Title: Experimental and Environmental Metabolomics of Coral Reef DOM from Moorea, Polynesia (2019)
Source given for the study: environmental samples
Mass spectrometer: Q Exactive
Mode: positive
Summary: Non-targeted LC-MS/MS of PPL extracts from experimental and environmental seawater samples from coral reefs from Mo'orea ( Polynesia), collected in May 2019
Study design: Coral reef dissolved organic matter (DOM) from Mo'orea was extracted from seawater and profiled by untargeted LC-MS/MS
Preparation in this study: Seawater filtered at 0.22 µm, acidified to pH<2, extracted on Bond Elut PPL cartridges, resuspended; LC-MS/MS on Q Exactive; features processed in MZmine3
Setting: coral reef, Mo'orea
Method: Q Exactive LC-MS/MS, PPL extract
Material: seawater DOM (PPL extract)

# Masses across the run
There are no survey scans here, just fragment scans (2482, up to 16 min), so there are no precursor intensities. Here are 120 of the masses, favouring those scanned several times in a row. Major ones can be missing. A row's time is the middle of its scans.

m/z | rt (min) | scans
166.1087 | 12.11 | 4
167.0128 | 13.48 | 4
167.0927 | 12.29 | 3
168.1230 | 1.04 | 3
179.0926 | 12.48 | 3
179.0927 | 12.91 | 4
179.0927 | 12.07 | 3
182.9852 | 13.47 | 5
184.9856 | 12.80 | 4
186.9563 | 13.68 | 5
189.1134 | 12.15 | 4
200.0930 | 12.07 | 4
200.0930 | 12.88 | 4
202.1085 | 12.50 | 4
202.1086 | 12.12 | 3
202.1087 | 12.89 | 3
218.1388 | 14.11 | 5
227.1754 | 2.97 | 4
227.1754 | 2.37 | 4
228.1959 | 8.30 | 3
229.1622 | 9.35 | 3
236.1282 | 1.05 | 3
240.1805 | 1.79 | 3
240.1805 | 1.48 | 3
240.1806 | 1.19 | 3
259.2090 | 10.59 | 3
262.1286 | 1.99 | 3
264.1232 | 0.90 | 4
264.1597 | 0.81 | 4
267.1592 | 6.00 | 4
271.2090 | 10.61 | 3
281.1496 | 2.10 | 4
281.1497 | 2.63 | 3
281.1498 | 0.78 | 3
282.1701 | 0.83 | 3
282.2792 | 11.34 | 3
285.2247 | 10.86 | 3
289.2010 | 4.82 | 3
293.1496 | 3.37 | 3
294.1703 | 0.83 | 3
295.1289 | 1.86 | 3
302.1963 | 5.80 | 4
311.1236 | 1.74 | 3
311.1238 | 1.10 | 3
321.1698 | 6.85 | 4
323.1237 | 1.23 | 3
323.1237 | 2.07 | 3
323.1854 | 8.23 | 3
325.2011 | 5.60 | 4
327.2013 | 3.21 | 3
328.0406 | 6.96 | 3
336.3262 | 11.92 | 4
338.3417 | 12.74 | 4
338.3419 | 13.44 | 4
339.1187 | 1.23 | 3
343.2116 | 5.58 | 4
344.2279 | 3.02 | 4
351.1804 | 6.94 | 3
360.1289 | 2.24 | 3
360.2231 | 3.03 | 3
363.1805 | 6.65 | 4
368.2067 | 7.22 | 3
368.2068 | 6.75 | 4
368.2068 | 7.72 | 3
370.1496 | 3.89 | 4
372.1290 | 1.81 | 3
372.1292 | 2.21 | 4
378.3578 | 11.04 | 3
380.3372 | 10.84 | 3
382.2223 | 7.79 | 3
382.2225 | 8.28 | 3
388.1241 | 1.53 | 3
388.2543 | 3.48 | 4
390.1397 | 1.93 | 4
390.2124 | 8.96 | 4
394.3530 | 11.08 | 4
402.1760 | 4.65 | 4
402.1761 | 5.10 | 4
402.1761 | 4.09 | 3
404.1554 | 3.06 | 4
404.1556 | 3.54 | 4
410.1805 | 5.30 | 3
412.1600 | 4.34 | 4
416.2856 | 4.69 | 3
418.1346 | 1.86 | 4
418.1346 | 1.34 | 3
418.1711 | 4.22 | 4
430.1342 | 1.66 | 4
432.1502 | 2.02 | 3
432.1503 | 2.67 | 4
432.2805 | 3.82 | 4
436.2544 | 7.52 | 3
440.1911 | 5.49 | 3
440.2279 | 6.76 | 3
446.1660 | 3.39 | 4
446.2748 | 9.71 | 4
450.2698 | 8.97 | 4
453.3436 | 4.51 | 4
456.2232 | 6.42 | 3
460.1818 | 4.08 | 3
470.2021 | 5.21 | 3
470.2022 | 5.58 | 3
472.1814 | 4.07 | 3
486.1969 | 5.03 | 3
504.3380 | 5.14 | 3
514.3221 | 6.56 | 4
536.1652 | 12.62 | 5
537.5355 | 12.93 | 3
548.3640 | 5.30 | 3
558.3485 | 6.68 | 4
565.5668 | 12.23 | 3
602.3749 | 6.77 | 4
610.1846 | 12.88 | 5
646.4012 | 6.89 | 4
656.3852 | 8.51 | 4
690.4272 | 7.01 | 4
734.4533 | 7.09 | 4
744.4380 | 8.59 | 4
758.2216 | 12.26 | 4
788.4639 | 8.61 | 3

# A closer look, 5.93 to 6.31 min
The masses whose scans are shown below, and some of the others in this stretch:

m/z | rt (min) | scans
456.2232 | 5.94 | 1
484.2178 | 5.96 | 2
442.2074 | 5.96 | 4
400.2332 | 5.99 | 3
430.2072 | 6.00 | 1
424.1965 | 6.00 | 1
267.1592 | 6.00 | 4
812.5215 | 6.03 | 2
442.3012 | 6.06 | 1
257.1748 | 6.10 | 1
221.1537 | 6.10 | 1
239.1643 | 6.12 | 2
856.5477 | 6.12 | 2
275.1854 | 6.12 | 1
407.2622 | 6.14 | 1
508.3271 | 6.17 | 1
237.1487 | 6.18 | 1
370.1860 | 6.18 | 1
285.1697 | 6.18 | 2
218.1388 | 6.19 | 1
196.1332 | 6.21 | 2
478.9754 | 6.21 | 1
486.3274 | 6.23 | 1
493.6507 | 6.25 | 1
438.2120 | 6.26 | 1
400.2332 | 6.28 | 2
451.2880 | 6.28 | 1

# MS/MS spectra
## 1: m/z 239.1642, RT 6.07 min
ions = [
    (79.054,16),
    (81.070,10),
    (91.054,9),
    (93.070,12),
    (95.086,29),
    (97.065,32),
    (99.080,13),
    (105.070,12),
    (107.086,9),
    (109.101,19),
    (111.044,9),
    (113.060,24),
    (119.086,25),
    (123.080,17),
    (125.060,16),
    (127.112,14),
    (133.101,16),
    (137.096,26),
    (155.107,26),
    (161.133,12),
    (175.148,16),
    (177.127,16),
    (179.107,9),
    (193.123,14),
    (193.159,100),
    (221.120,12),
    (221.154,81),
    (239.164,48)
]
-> Level 3: related to the [M+H-H2O]+ ion of 5-(6-Methyl-6-hydroxyheptyl)furan-2(5H)-one, CC(C)(O)CCCCCC1C=CC(=O)O1, with +C2H4O (+44.0262 Da). Ion formula C14H23O3+. Treat the relationship as a lead only.
Fragment ions:
239.164 precursor
221.154 C14H21O2+ (H2O lost)
193.159 C13H21O+ (CH2O2 lost)
193.123 C12H17O2+ (C2H6O lost)
179.107 C11H15O2+ (C3H8O lost)
177.127 C12H17O+ (C2H6O2 lost)
155.107 C9H15O2+ (C5H8O lost)
137.096 C9H13O+
133.101 C10H13+
127.112 C8H15O+
125.060 C7H9O2+
123.080 C8H11O+
119.086 C9H11+
113.060 C6H9O2+
111.044 C6H7O2+
109.101 C8H13+
107.086 C8H11+
105.070 C8H9+
99.080 C6H11O+
97.065 C6H9O+
95.086 C7H11+
93.070 C7H9+
81.070 C6H9+
79.054 C6H7+

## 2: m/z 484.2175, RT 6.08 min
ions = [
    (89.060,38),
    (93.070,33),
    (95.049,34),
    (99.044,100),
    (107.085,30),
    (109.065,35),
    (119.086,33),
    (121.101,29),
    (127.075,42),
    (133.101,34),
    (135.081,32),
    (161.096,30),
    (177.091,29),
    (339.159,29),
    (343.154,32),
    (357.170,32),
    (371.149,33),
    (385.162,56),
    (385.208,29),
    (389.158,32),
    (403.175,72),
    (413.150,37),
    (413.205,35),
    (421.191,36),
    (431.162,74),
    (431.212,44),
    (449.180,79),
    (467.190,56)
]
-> The ion is C23H34NO10+. Confidence 0.92.
Fragment ions:
449.180 C23H29O9+ (H2O + NH3 lost)
413.205 C20H31NO8+•
403.175 C22H27O7+
371.149 C21H23O6+
357.170 C21H25O5+
343.154 C20H23O5+
339.159 C21H23O4+
177.091 C11H13O2+
161.096 C11H13O+
135.081 C9H11O+
133.101 C10H13+
127.075 C7H11O2+
121.101 C9H13+
119.086 C9H11+
109.065 C7H9O+
107.085 C8H11+
99.044 C5H7O2+
95.049 C6H7O+
93.070 C7H9+
89.060 C4H9O2+

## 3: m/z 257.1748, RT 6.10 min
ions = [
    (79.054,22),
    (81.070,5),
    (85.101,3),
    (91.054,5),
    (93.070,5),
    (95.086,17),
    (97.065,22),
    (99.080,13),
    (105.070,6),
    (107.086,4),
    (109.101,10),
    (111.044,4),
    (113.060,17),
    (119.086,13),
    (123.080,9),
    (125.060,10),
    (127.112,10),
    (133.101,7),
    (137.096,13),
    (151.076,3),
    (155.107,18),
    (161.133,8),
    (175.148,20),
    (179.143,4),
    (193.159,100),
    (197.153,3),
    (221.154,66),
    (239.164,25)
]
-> The ion is C14H25O4+. Confidence 1.00.
Fragment ions:
239.164 C14H23O3+ (H2O lost)
221.154 C14H21O2+ (2 H2O lost)
193.159 C13H21O+ (CH2O2 + H2O lost)
175.148 C13H19+
161.133 C12H17+
155.107 C9H15O2+
137.096 C9H13O+
133.101 C10H13+
127.112 C8H15O+
125.060 C7H9O2+
123.080 C8H11O+
119.086 C9H11+
113.060 C6H9O2+
109.101 C8H13+
105.070 C8H9+
99.080 C6H11O+
97.065 C6H9O+
95.086 C7H11+
93.070 C7H9+
91.054 C7H7+
81.070 C6H9+
79.054 C6H7+

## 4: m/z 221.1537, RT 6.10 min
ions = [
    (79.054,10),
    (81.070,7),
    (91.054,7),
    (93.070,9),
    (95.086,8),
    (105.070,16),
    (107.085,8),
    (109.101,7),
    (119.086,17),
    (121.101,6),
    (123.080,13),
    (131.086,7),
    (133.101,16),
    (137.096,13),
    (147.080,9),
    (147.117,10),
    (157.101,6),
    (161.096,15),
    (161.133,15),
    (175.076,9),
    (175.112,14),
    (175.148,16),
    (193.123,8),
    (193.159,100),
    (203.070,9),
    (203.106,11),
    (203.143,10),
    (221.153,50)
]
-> The ion is C14H21O2+. Confidence 1.00.
Fragment ions:
221.153 precursor
203.143 C14H19O+ (H2O lost)
193.159 C13H21O+ (CO lost)
193.123 C12H17O2+ (C2H4 lost)
175.148 C13H19+ (CH2O2 lost)
175.112 C12H15O+ (C2H6O lost)
161.133 C12H17+ (C2H4O2 lost)
161.096 C11H13O+ (C3H8O lost)
157.101 C12H13+
147.117 C11H15+ (C3H6O2 lost)
147.080 C10H11O+ (C4H10O lost)
137.096 C9H13O+ (C5H8O lost)
133.101 C10H13+ (C4H8O2 lost)
131.086 C10H11+ (C4H10O2 lost)
123.080 C8H11O+ (C6H10O lost)
121.101 C9H13+
119.086 C9H11+
109.101 C8H13+
107.085 C8H11+
105.070 C8H9+
95.086 C7H11+
93.070 C7H9+
91.054 C7H7+
81.070 C6H9+
79.054 C6H7+

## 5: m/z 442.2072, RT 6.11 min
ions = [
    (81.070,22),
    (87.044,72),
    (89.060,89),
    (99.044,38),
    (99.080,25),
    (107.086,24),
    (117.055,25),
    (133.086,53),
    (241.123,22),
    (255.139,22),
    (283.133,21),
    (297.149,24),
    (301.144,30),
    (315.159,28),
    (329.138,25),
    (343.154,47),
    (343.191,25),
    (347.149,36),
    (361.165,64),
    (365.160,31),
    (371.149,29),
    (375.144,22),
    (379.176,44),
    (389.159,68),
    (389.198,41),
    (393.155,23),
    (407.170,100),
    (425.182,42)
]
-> Likely formula C21H28O9 ([M+NH4]+, ion C21H32NO9+). Confidence 0.90.
Fragment ions:
407.170 C21H27O8+ (H2O + NH3 lost)
393.155 C20H25O8+
389.159 C21H25O7+ (2 H2O + NH3 lost)
379.176 C20H27O7+ (CH5NO2 lost)
375.144 C20H23O7+
371.149 C21H23O6+
365.160 C19H25O7+ (C2H7NO2 lost)
361.165 C20H25O6+
347.149 C19H23O6+
343.154 C20H23O5+
329.138 C19H21O5+
315.159 C19H23O4+
301.144 C18H21O4+
297.149 C19H21O3+
283.133 C18H19O3+
241.123 C16H17O2+
133.086 C6H13O3+
117.055 C5H9O3+
107.086 C8H11+
99.080 C6H11O+
99.044 C5H7O2+
89.060 C4H9O2+
87.044 C4H7O2+
81.070 C6H9+

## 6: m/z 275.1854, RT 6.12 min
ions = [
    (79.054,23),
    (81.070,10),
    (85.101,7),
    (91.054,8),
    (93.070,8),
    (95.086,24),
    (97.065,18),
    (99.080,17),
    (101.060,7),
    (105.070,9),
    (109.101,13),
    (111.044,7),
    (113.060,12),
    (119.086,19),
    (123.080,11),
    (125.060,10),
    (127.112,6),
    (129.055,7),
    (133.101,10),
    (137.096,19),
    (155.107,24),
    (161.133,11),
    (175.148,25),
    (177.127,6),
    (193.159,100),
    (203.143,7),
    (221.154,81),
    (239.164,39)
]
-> Likely formula C14H26O5 ([M+H]+, ion C14H27O5+). Confidence 0.99.
Fragment ions:
239.164 C14H23O3+ (2 H2O lost)
221.154 C14H21O2+ (3 H2O lost)
203.143 C14H19O+
193.159 C13H21O+
177.127 C12H17O+
175.148 C13H19+
161.133 C12H17+
155.107 C9H15O2+
137.096 C9H13O+
133.101 C10H13+
129.055 C6H9O3+
127.112 C8H15O+
125.060 C7H9O2+
123.080 C8H11O+
119.086 C9H11+
113.060 C6H9O2+
111.044 C6H7O2+
109.101 C8H13+
105.070 C8H9+
101.060 C5H9O2+
99.080 C6H11O+
97.065 C6H9O+
95.086 C7H11+
93.070 C7H9+
91.054 C7H7+
85.101 C6H13+
81.070 C6H9+
79.054 C6H7+

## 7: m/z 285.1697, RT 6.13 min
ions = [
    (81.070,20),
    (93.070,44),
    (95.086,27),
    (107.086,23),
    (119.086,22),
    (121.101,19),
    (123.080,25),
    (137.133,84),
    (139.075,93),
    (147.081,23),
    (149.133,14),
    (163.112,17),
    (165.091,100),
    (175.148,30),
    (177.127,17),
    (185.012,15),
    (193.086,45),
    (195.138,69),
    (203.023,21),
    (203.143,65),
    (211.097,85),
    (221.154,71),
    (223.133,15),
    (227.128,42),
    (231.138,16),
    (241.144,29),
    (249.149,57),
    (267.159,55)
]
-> The ion is C15H25O5+. Confidence 1.00.
Fragment ions:
267.159 C15H23O4+ (H2O lost)
249.149 C15H21O3+ (2 H2O lost)
241.144 C13H21O4+ (C2H4O lost)
231.138 C15H19O2+ (3 H2O lost)
227.128 C12H19O4+ (C3H6O lost)
223.133 C13H19O3+ (C2H6O2 lost)
221.154 C14H21O2+ (CH2O2 + H2O lost)
211.097 C11H15O4+ (C4H10O lost)
203.143 C14H19O+
195.138 C12H19O2+ (C3H6O3 lost)
177.127 C12H17O+
175.148 C13H19+
165.091 C10H13O2+
163.112 C11H15O+
149.133 C11H17+
147.081 C10H11O+
139.075 C8H11O2+
137.133 C10H17+
123.080 C8H11O+
121.101 C9H13+
119.086 C9H11+
107.086 C8H11+
95.086 C7H11+
93.070 C7H9+
81.070 C6H9+

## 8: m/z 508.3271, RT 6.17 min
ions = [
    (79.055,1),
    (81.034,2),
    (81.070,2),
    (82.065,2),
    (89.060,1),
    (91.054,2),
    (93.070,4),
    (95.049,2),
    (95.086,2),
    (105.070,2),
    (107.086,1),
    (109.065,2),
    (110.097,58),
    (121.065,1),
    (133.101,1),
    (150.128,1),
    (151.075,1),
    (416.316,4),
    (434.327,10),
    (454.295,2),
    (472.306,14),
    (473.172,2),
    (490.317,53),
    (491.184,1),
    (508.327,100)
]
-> The ion is C28H46NO7+. Confidence 1.00.
Fragment ions:
508.327 precursor
490.317 C28H44NO6+ (H2O lost)
472.306 C28H42NO5+ (2 H2O lost)
434.327 C26H44NO4+ (C2H2O3 lost)
416.316 C26H42NO3+ (C2H4O4 lost)
110.097 C7H12N+
93.070 C7H9+
81.070 C6H9+

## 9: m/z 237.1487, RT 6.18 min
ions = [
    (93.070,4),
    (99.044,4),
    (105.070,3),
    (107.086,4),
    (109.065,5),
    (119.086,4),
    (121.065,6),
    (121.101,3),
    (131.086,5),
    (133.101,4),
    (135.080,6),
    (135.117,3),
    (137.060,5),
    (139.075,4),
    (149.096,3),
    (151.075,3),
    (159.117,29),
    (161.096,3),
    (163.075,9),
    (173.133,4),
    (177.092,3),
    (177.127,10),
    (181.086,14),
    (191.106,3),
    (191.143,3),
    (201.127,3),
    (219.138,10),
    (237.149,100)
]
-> Likely formula C14H20O3 ([M+H]+, ion C14H21O3+). Confidence 0.90.
Fragment ions:
237.149 precursor
219.138 C14H19O2+ (H2O lost)
201.127 C14H17O+ (2 H2O lost)
191.143 C13H19O+ (CH2O2 lost)
191.106 C12H15O2+ (C2H6O lost)
181.086 C10H13O3+ (C4H8 lost)
177.127 C12H17O+ (C2H4O2 lost)
177.092 C11H13O2+ (C3H8O lost)
173.133 C13H17+ (CH2O2 + H2O lost)
163.075 C10H11O2+ (C4H10O lost)
161.096 C11H13O+ (C3H8O2 lost)
159.117 C12H15+ (C2H6O3 lost)
151.075 C9H11O2+ (C5H10O lost)
149.096 C10H13O+ (C4H8O2 lost)
139.075 C8H11O2+ (C6H10O lost)
137.060 C8H9O2+
135.117 C10H15+
135.080 C9H11O+
133.101 C10H13+
131.086 C10H11+
121.101 C9H13+
121.065 C8H9O+
119.086 C9H11+
109.065 C7H9O+
107.086 C8H11+
105.070 C8H9+
99.044 C5H7O2+
93.070 C7H9+

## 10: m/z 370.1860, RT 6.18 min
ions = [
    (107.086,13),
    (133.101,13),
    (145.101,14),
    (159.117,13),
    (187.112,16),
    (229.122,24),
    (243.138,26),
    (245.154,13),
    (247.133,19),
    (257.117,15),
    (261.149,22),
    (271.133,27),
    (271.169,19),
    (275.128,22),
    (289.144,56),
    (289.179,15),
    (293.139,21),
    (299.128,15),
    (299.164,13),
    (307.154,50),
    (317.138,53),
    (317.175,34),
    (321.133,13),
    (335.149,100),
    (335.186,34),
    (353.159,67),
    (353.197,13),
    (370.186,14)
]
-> Likely formula C18H24O7 ([M+NH4]+, ion C18H28NO7+). Confidence 0.97.
Fragment ions:
370.186 precursor
353.159 C18H25O7+ (NH3 lost)
335.149 C18H23O6+ (H2O + NH3 lost)
321.133 C17H21O6+
317.138 C18H21O5+ (2 H2O + NH3 lost)
307.154 C17H23O5+ (CH5NO2 lost)
299.128 C18H19O4+
293.139 C16H21O5+ (C2H7NO2 lost)
289.144 C17H21O4+
275.128 C16H19O4+
271.133 C17H19O3+
261.149 C16H21O3+
257.117 C16H17O3+
247.133 C15H19O3+
245.154 C16H21O2+
243.138 C16H19O2+
229.122 C15H17O2+
187.112 C13H15O+
159.117 C12H15+
145.101 C11H13+
133.101 C10H13+
107.086 C8H11+

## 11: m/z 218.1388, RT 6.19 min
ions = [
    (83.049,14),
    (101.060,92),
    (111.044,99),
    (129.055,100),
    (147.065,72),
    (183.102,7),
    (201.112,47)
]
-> The ion is C10H20NO4+. Confidence 1.00.
Fragment ions:
201.112 C10H17O4+ (NH3 lost)
183.102 C10H15O3+ (H2O + NH3 lost)
147.065 C6H11O4+ (C4H9N lost)
129.055 C6H9O3+ (C4H11NO lost)
111.044 C6H7O2+
101.060 C5H9O2+
83.049 C5H7O+

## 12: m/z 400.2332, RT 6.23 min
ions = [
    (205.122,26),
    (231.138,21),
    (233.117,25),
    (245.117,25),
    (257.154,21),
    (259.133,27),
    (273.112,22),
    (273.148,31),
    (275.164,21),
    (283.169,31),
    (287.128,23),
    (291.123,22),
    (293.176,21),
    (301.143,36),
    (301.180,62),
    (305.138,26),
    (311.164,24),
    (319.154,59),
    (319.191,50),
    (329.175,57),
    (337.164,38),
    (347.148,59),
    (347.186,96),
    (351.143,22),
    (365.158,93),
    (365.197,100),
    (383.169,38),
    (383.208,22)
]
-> Likely formula C20H30O7 ([M+NH4]+, ion C20H34NO7+). Confidence 0.91.
Fragment ions:
365.197 C20H29O6+ (H2O + NH3 lost)
347.186 C20H27O5+ (2 H2O + NH3 lost)
337.164 C18H25O6+
329.175 C20H25O4+
319.191 C19H27O4+
319.154 C18H23O5+
311.164 C20H23O3+
305.138 C17H21O5+
301.180 C19H25O3+
301.143 C18H21O4+
287.128 C17H19O4+
283.169 C19H23O2+
275.164 C17H23O3+
273.148 C17H21O3+
257.154 C17H21O2+
205.122 C13H17O2+

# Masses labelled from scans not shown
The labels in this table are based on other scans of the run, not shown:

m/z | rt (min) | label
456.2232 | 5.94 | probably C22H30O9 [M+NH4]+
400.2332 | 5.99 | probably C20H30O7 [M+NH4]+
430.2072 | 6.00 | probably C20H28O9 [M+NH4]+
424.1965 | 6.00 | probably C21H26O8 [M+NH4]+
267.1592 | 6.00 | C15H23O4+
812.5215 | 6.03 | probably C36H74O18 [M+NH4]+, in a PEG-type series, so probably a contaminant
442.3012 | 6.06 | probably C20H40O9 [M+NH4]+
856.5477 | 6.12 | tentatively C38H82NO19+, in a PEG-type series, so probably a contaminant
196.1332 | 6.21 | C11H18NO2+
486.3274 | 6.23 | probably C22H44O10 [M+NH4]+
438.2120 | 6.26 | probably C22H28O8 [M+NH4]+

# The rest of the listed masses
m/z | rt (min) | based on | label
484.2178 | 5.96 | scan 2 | C23H34NO10+
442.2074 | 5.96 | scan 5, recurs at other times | probably C21H28O9 [M+NH4]+ (perhaps background, or a peak's tail)
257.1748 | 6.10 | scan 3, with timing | probably [M+H-H2O]+ of the molecule that gives 275.1854 (C14H26O5)
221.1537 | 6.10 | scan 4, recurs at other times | C14H21O2+ (perhaps background, or a peak's tail)
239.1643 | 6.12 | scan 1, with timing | probably [M+H-2H2O]+ of the molecule that gives 275.1854 (C14H26O5)
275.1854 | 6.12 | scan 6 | probably C14H26O5 [M+H]+
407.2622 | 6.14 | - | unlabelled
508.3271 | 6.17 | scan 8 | C28H46NO7+
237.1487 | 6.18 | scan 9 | probably C14H20O3 [M+H]+
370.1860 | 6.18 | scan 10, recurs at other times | probably C18H24O7 [M+NH4]+ (perhaps background, or a peak's tail)
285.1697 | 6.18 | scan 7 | C15H25O5+
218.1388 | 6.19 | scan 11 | C10H20NO4+
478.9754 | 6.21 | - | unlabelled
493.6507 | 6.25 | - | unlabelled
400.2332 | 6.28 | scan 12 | probably C20H30O7 [M+NH4]+
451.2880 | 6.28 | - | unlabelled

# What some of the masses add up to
- At 6.12 min, 3 masses probably come from one molecule, C14H26O5: 275.1854 [M+H]+, 257.1748 [M+H-H2O]+ and 239.1643 [M+H-2H2O]+.